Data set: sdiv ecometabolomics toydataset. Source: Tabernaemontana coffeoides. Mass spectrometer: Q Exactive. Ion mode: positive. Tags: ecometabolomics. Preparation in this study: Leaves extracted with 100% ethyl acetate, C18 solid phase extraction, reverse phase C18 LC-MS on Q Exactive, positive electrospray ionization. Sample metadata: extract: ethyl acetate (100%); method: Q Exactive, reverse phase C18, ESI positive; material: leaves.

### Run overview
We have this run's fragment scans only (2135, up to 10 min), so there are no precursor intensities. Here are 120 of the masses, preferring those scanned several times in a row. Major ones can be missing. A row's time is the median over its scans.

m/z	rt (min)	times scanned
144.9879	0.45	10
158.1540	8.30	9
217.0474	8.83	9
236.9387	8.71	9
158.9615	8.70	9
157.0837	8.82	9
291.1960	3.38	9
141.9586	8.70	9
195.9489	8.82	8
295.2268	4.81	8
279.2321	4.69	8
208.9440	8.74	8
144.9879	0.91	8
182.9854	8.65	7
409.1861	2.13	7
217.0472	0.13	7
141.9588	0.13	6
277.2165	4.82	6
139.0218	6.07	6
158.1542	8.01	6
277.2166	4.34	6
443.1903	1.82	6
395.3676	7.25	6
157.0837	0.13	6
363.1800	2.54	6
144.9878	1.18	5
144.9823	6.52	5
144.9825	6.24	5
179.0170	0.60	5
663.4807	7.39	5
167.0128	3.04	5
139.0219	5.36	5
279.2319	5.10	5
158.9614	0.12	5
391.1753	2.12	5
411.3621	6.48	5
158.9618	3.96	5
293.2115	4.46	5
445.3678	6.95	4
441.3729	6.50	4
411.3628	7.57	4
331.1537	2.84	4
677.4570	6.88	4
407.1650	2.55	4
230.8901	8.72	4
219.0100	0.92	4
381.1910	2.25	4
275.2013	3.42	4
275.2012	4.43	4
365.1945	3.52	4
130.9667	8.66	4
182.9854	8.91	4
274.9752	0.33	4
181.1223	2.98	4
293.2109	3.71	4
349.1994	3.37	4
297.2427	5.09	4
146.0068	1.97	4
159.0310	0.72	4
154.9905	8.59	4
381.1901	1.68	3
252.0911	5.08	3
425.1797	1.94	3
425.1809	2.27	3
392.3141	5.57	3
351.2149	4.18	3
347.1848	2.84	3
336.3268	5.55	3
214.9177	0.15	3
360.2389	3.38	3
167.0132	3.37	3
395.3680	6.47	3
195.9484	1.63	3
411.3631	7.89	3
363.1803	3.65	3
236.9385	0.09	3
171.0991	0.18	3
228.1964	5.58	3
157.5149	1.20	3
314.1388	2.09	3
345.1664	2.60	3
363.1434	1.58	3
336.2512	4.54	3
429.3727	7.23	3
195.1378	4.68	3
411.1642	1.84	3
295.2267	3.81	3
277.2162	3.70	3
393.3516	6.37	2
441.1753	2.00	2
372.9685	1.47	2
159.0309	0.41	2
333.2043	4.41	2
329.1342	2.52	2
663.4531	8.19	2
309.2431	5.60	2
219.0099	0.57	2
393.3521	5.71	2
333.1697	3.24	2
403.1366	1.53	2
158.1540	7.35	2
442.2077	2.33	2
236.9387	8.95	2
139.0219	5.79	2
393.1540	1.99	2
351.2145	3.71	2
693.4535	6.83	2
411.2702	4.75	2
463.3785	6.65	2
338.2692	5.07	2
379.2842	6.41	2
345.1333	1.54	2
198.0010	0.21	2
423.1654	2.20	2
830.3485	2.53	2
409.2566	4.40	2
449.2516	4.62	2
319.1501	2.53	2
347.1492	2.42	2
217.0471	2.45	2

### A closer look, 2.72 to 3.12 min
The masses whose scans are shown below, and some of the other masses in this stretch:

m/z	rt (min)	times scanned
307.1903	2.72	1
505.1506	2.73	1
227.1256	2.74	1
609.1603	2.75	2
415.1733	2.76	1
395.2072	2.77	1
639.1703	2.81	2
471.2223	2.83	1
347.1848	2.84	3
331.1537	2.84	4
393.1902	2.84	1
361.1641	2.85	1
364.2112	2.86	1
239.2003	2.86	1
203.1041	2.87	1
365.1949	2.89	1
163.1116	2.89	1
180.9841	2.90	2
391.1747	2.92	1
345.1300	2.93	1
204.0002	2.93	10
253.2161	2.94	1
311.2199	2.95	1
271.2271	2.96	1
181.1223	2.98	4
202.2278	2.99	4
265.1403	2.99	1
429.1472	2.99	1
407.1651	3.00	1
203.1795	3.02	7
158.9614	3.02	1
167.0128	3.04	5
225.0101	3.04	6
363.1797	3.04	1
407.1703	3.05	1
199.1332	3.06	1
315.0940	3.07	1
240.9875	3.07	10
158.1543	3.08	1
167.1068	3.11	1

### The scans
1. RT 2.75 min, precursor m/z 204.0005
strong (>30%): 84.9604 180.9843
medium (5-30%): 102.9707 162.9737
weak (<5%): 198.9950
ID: Likely inorganic or metal-containing ion. (p = 0.80)

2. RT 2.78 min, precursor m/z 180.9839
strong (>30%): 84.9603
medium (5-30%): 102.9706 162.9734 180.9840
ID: Likely inorganic or metal-containing ion. (p = 0.80)

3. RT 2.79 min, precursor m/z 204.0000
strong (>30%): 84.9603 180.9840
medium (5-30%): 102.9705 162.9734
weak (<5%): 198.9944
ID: Likely inorganic or metal-containing ion. (p = 0.80)

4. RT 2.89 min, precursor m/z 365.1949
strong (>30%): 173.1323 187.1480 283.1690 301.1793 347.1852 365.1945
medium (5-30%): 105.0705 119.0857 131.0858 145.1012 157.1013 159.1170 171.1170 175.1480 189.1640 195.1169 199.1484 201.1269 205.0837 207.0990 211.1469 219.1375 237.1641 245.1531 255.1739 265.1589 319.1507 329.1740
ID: Likely formula C20H28O6 ([M+H]+, ion C20H29O6+). (p = 0.74).
Peak formulas, by exact mass:
m/z 105.0705 C8H9+
m/z 119.0857 C9H11+
m/z 131.0858 C10H11+
m/z 145.1012 C11H13+
m/z 157.1013 C12H13+
m/z 159.1170 C12H15+
m/z 171.1170 C13H15+
m/z 173.1323 C13H17+
m/z 175.1480 C13H19+
m/z 187.1480 C14H19+
m/z 189.1640 C14H21+
m/z 195.1169 C15H15+
m/z 199.1484 C15H19+
m/z 201.1269 C14H17O+
m/z 219.1375 C14H19O2+
m/z 237.1641 C18H21+
m/z 245.1531 C16H21O2+
m/z 255.1739 C18H23O+
m/z 265.1589 C19H21O+
m/z 283.1690 C19H23O2+
m/z 301.1793 C19H25O3+ (loss of CH2O2 + H2O)
m/z 329.1740 C20H25O4+ (loss of 2 H2O)
m/z 347.1852 C20H27O5+ (loss of H2O)
m/z 365.1945 C20H29O6+ precursor

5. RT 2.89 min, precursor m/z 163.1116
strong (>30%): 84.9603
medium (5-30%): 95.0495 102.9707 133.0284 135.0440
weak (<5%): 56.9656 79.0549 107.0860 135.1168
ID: The ion is C11H15O+. This scan alone may not settle the call. Some main peaks are unassigned, so the spectrum may be mixed.

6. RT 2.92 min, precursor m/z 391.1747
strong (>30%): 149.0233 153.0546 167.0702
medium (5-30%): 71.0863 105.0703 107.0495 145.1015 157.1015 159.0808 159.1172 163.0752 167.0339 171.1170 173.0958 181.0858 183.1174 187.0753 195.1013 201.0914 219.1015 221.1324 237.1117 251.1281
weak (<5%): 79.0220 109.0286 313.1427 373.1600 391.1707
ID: Likely formula C21H26O7 ([M+H]+, ion C21H27O7+). (p = 0.96).
Peak formulas, by exact mass:
m/z 71.0863 C5H11+
m/z 105.0703 C8H9+
m/z 107.0495 C7H7O+
m/z 109.0286 C6H5O2+
m/z 145.1015 C11H13+
m/z 149.0233 C8H5O3+
m/z 153.0546 C8H9O3+
m/z 157.1015 C12H13+
m/z 159.0808 C11H11O+
m/z 159.1172 C12H15+
m/z 163.0752 C10H11O2+
m/z 167.0339 C8H7O4+
m/z 167.0702 C9H11O3+
m/z 171.1170 C13H15+
m/z 173.0958 C12H13O+
m/z 181.0858 C10H13O3+
m/z 183.1174 C14H15+
m/z 187.0753 C12H11O2+
m/z 195.1013 C11H15O3+
m/z 201.0914 C13H13O2+
m/z 219.1015 C13H15O3+
m/z 221.1324 C17H17+
m/z 237.1117 C13H17O4+
m/z 251.1281 C14H19O4+
m/z 313.1427 C19H21O4+ (loss of C2H6O3)

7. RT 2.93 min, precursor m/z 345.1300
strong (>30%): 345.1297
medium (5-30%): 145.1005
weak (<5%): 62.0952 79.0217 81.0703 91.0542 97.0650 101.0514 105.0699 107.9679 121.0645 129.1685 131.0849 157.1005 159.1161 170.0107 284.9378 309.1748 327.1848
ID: By mass alone: 81.0703 C6H9+. Candidate ion formulas, none certain: C14H21N2O8+, score 0.22. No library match.

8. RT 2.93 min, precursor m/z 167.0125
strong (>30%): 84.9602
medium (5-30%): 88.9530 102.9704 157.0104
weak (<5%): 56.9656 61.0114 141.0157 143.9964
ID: Likely calcium adduct ion: CaC5H7N2O2+. (p = 0.89)

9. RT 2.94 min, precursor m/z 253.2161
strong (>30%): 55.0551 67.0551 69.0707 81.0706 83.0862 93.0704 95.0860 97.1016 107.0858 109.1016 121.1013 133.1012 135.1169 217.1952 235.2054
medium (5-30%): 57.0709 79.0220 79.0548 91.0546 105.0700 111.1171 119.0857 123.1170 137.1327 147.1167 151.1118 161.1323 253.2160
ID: The ion is C16H29O2+. (p = 1.00).
Peak formulas, by exact mass:
m/z 55.0551 C4H7+
m/z 57.0709 C4H9+
m/z 67.0551 C5H7+
m/z 69.0707 C5H9+
m/z 79.0548 C6H7+
m/z 81.0706 C6H9+
m/z 83.0862 C6H11+
m/z 91.0546 C7H7+
m/z 93.0704 C7H9+
m/z 95.0860 C7H11+
m/z 97.1016 C7H13+
m/z 105.0700 C8H9+
m/z 107.0858 C8H11+
m/z 109.1016 C8H13+
m/z 111.1171 C8H15+
m/z 119.0857 C9H11+
m/z 121.1013 C9H13+
m/z 123.1170 C9H15+
m/z 133.1012 C10H13+
m/z 135.1169 C10H15+
m/z 137.1327 C10H17+
m/z 151.1118 C10H15O+
m/z 217.1952 C16H25+ (loss of 2 H2O)
m/z 235.2054 C16H27O+ (loss of H2O)
m/z 253.2160 C16H29O2+ precursor

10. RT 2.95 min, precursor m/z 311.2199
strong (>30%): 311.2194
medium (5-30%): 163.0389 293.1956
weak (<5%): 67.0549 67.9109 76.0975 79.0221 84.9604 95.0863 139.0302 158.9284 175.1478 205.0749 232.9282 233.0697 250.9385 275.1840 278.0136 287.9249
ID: By mass alone: 95.0863 C7H11+, 67.0549 C5H7+. No formula scored well. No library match.

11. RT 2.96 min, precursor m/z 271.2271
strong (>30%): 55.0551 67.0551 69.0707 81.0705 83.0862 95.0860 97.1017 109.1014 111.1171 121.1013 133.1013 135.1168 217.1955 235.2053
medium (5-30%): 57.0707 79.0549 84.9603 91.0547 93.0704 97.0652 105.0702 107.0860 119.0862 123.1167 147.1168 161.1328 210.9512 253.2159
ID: The ion is C16H31O3+. (p = 1.00).
Peak formulas, by exact mass:
m/z 55.0551 C4H7+
m/z 57.0707 C4H9+
m/z 67.0551 C5H7+
m/z 69.0707 C5H9+
m/z 79.0549 C6H7+
m/z 81.0705 C6H9+
m/z 83.0862 C6H11+
m/z 91.0547 C7H7+
m/z 93.0704 C7H9+
m/z 95.0860 C7H11+
m/z 97.0652 C6H9O+
m/z 97.1017 C7H13+
m/z 105.0702 C8H9+
m/z 107.0860 C8H11+
m/z 109.1014 C8H13+
m/z 111.1171 C8H15+
m/z 119.0862 C9H11+
m/z 121.1013 C9H13+
m/z 123.1167 C9H15+
m/z 133.1013 C10H13+
m/z 135.1168 C10H15+
m/z 147.1168 C11H15+
m/z 217.1955 C16H25+ (loss of 3 H2O)
m/z 235.2053 C16H27O+ (loss of 2 H2O)
m/z 253.2159 C16H29O2+ (loss of H2O)

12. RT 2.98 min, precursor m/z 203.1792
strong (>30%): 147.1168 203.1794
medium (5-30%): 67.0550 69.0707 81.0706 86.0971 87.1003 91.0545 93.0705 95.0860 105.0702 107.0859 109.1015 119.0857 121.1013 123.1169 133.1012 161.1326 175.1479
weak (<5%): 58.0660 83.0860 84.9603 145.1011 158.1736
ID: Formula only (level 4): ion C15H23+; adduct uncertain.
Peak formulas, by exact mass:
m/z 67.0550 C5H7+
m/z 69.0707 C5H9+
m/z 81.0706 C6H9+
m/z 83.0860 C6H11+
m/z 91.0545 C7H7+
m/z 93.0705 C7H9+
m/z 95.0860 C7H11+
m/z 105.0702 C8H9+ (loss of C7H14)
m/z 107.0859 C8H11+ (loss of C7H12)
m/z 109.1015 C8H13+ (loss of C7H10)
m/z 119.0857 C9H11+ (loss of C6H12)
m/z 121.1013 C9H13+ (loss of C6H10)
m/z 123.1169 C9H15+ (loss of C6H8)
m/z 133.1012 C10H13+ (loss of C5H10)
m/z 147.1168 C11H15+ (loss of C4H8)
m/z 161.1326 C12H17+ (loss of C3H6)
m/z 175.1479 C13H19+ (loss of C2H4)
m/z 203.1794 C15H23+ precursor

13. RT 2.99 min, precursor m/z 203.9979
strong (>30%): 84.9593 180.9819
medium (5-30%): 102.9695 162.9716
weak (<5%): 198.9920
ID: Likely inorganic or metal-containing ion. (p = 0.80)

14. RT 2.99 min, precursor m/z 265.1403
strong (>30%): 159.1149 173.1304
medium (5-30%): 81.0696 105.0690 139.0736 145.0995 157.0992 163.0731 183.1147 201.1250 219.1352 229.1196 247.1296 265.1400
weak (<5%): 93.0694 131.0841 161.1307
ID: Tentative composition C13H22NaO4+. This ion alone may not settle the call. (p = 0.66).
Peak formulas, by exact mass:
m/z 81.0696 C6H9+
m/z 139.0736 C6H12NaO2+
m/z 163.0731 C8H12NaO2+
m/z 201.1250 C12H18NaO+ (loss of CH2O2 + H2O)
m/z 219.1352 C12H20NaO2+ (loss of CH2O2)
m/z 247.1296 C13H20NaO3+ (loss of H2O)
m/z 265.1400 C13H22NaO4+ precursor

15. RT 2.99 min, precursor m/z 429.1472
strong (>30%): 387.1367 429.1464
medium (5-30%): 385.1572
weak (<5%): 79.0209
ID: Neutral losses: C2H2O to 387.1367, CO2 to 385.1572. Candidate ion formulas, none certain: C16H26N2NaO10+, score 0.13. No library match.

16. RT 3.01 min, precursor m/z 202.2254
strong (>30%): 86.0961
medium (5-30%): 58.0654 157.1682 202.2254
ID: Neutral losses: C2H7N to 157.1682. By mass alone: 86.0961 C5H12N+. Commonly read as 86.0961 (leucine or isoleucine immonium), though other structures fit. No formula scored well. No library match.

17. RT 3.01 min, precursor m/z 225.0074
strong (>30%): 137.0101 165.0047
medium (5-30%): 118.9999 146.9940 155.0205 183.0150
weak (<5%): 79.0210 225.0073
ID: Tentative composition C7H10KN2O2S+. This scan alone may not settle the call.

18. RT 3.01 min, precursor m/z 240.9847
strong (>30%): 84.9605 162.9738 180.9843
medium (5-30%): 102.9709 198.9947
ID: Likely inorganic or metal-containing ion. (p = 0.80)

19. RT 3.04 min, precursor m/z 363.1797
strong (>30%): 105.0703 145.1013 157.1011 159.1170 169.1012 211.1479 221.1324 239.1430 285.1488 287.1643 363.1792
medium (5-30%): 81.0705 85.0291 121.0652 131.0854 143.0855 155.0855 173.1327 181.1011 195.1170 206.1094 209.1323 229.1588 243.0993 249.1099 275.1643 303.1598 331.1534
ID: Likely formula C20H26O6 ([M+H]+, ion C20H27O6+). (p = 0.91).
Peak formulas, by exact mass:
m/z 81.0705 C6H9+
m/z 85.0291 C4H5O2+
m/z 105.0703 C8H9+
m/z 121.0652 C8H9O+
m/z 131.0854 C10H11+
m/z 143.0855 C11H11+
m/z 145.1013 C11H13+
m/z 155.0855 C12H11+
m/z 157.1011 C12H13+
m/z 159.1170 C12H15+
m/z 169.1012 C13H13+
m/z 173.1327 C13H17+
m/z 181.1011 C14H13+
m/z 195.1170 C15H15+
m/z 209.1323 C16H17+
m/z 211.1479 C16H19+
m/z 221.1324 C17H17+
m/z 229.1588 C16H21O+
m/z 239.1430 C17H19O+
m/z 275.1643 C17H23O3+ (loss of C3H4O3)
m/z 285.1488 C18H21O3+ (loss of C2H6O3)
m/z 287.1643 C18H23O3+ (loss of C2H4O3)
m/z 303.1598 C18H23O4+ (loss of C2H4O2)
m/z 331.1534 C19H23O5+ (loss of CH4O)
m/z 363.1792 C20H27O6+ precursor
Ranked candidates for C20H26O6 [M+H]+:
C=C1CC23CC1CCC2C1(CCC(=O)O)OC(=O)C(C)C1C3C(=O)OC 6%
COC(=O)C1C2C3(CCC(O)C2(C)C(=O)O3)C2CCC3(C)CC12CC3=O 5%
gibberellin A34 methyl ester, C=C1CC23CC1CCC2C12CC(O)C(O)C(C)(C(=O)O1)C2C3C(=O)OC 4%
something else 85%

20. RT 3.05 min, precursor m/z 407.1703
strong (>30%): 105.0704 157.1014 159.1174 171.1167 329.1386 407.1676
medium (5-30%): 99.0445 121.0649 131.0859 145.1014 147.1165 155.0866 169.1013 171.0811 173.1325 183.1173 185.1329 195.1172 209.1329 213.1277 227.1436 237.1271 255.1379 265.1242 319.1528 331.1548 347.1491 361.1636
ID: Likely formula C21H26O8 ([M+H]+, ion C21H27O8+). (p = 0.75).
Peak formulas, by exact mass:
m/z 99.0445 C5H7O2+
m/z 105.0704 C8H9+
m/z 121.0649 C8H9O+
m/z 131.0859 C10H11+
m/z 145.1014 C11H13+
m/z 147.1165 C11H15+
m/z 155.0866 C12H11+
m/z 157.1014 C12H13+
m/z 159.1174 C12H15+
m/z 169.1013 C13H13+
m/z 171.0811 C12H11O+
m/z 171.1167 C13H15+
m/z 173.1325 C13H17+
m/z 183.1173 C14H15+
m/z 185.1329 C14H17+
m/z 195.1172 C15H15+
m/z 209.1329 C16H17+
m/z 213.1277 C15H17O+
m/z 227.1436 C16H19O+
m/z 237.1271 C17H17O+
m/z 255.1379 C17H19O2+
m/z 265.1242 C18H17O2+
m/z 319.1528 C18H23O5+ (loss of C3H4O3)
m/z 329.1386 C19H21O5+ (loss of C2H6O3)
m/z 331.1548 C19H23O5+ (loss of C2H4O3)
m/z 347.1491 C19H23O6+ (loss of C2H4O2)
m/z 361.1636 C20H25O6+ (loss of CH2O2)
m/z 407.1676 C21H27O8+ precursor

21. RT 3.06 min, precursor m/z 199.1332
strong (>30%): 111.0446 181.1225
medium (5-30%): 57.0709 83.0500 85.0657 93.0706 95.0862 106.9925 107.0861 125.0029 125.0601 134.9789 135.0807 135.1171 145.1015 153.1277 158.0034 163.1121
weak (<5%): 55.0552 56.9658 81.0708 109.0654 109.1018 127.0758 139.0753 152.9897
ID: The ion is C11H19O3+. (p = 1.00).
Peak formulas, by exact mass:
m/z 55.0552 C4H7+
m/z 57.0709 C4H9+
m/z 83.0500 C5H7O+
m/z 85.0657 C5H9O+
m/z 93.0706 C7H9+
m/z 95.0862 C7H11+
m/z 107.0861 C8H11+ (loss of C3H8O3)
m/z 111.0446 C6H7O2+ (loss of C5H12O)
m/z 125.0601 C7H9O2+ (loss of C4H10O)
m/z 135.0807 C9H11O+
m/z 135.1171 C10H15+ (loss of CH2O2 + H2O)
m/z 145.1015 C11H13+ (loss of 3 H2O)
m/z 153.1277 C10H17O+ (loss of CH2O2)
m/z 163.1121 C11H15O+ (loss of 2 H2O)
m/z 181.1225 C11H17O2+ (loss of H2O)

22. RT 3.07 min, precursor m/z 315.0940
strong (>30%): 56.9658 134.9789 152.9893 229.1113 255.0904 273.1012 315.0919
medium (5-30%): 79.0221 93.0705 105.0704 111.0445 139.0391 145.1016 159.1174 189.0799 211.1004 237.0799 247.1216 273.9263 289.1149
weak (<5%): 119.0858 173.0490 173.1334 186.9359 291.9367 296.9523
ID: By mass alone: 105.0704 C8H9+, 93.0705 C7H9+. No formula scored well. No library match.

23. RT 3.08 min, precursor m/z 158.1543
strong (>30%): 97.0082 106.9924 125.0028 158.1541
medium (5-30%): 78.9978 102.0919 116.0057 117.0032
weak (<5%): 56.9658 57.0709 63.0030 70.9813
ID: Tentative composition C9H20NO+. This scan alone may not settle the call. Some main peaks are unassigned, so the spectrum may be mixed.

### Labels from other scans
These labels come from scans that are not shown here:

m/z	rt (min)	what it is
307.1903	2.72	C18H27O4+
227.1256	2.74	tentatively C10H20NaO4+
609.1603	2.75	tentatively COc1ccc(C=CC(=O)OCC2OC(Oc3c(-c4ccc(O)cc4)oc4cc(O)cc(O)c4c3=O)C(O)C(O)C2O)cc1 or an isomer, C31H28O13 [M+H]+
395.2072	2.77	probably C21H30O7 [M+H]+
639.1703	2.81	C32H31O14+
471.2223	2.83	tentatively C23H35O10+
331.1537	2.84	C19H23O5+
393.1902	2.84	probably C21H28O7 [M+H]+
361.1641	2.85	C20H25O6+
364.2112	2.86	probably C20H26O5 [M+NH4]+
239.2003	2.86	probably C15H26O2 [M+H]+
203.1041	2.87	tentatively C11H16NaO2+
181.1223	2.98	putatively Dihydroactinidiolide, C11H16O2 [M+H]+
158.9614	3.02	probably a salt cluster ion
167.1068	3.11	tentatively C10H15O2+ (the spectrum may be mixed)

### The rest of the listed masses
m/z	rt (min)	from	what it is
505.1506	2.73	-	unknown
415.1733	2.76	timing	probably [M+Na]+ of the molecule that gives 393.1902 (C21H28O7)
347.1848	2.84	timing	probably [M+H-H2O]+ of the molecule that gives 365.1949 (C20H28O6)
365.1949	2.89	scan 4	probably C20H28O6 [M+H]+
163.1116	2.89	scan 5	probably C11H15O+ (the spectrum may be mixed)
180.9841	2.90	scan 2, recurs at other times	probably an inorganic or metal-containing ion (perhaps background, or a peak's tail)
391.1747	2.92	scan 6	probably C21H26O7 [M+H]+
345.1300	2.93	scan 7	unknown
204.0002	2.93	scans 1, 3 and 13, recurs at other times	probably an inorganic or metal-containing ion (perhaps background, or a peak's tail)
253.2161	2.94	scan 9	C16H29O2+
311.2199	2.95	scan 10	unknown
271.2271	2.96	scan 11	C16H31O3+
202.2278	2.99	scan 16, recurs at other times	unknown (perhaps background, or a peak's tail)
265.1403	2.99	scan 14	tentatively C13H22NaO4+
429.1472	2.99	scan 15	unknown
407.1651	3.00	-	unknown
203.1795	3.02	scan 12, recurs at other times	C15H23+ (perhaps background, or a peak's tail)
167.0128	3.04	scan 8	probably a calcium adduct ion
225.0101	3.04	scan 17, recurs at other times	tentatively C7H10KN2O2S+ (perhaps background, or a peak's tail)
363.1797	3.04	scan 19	probably C20H26O6 [M+H]+
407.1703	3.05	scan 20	probably C21H26O8 [M+H]+
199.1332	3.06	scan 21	C11H19O3+
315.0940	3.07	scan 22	unknown
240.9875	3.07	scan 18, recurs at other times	probably an inorganic or metal-containing ion (perhaps background, or a peak's tail)
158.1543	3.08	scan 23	tentatively C9H20NO+ (the spectrum may be mixed)

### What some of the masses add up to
- At 2.84 min, 2 masses probably come from one molecule, C21H28O7: 393.1902 [M+H]+ and 415.1733 [M+Na]+.
- At 2.89 min, 2 masses probably come from one molecule, C20H28O6: 365.1949 [M+H]+ and 347.1848 [M+H-H2O]+.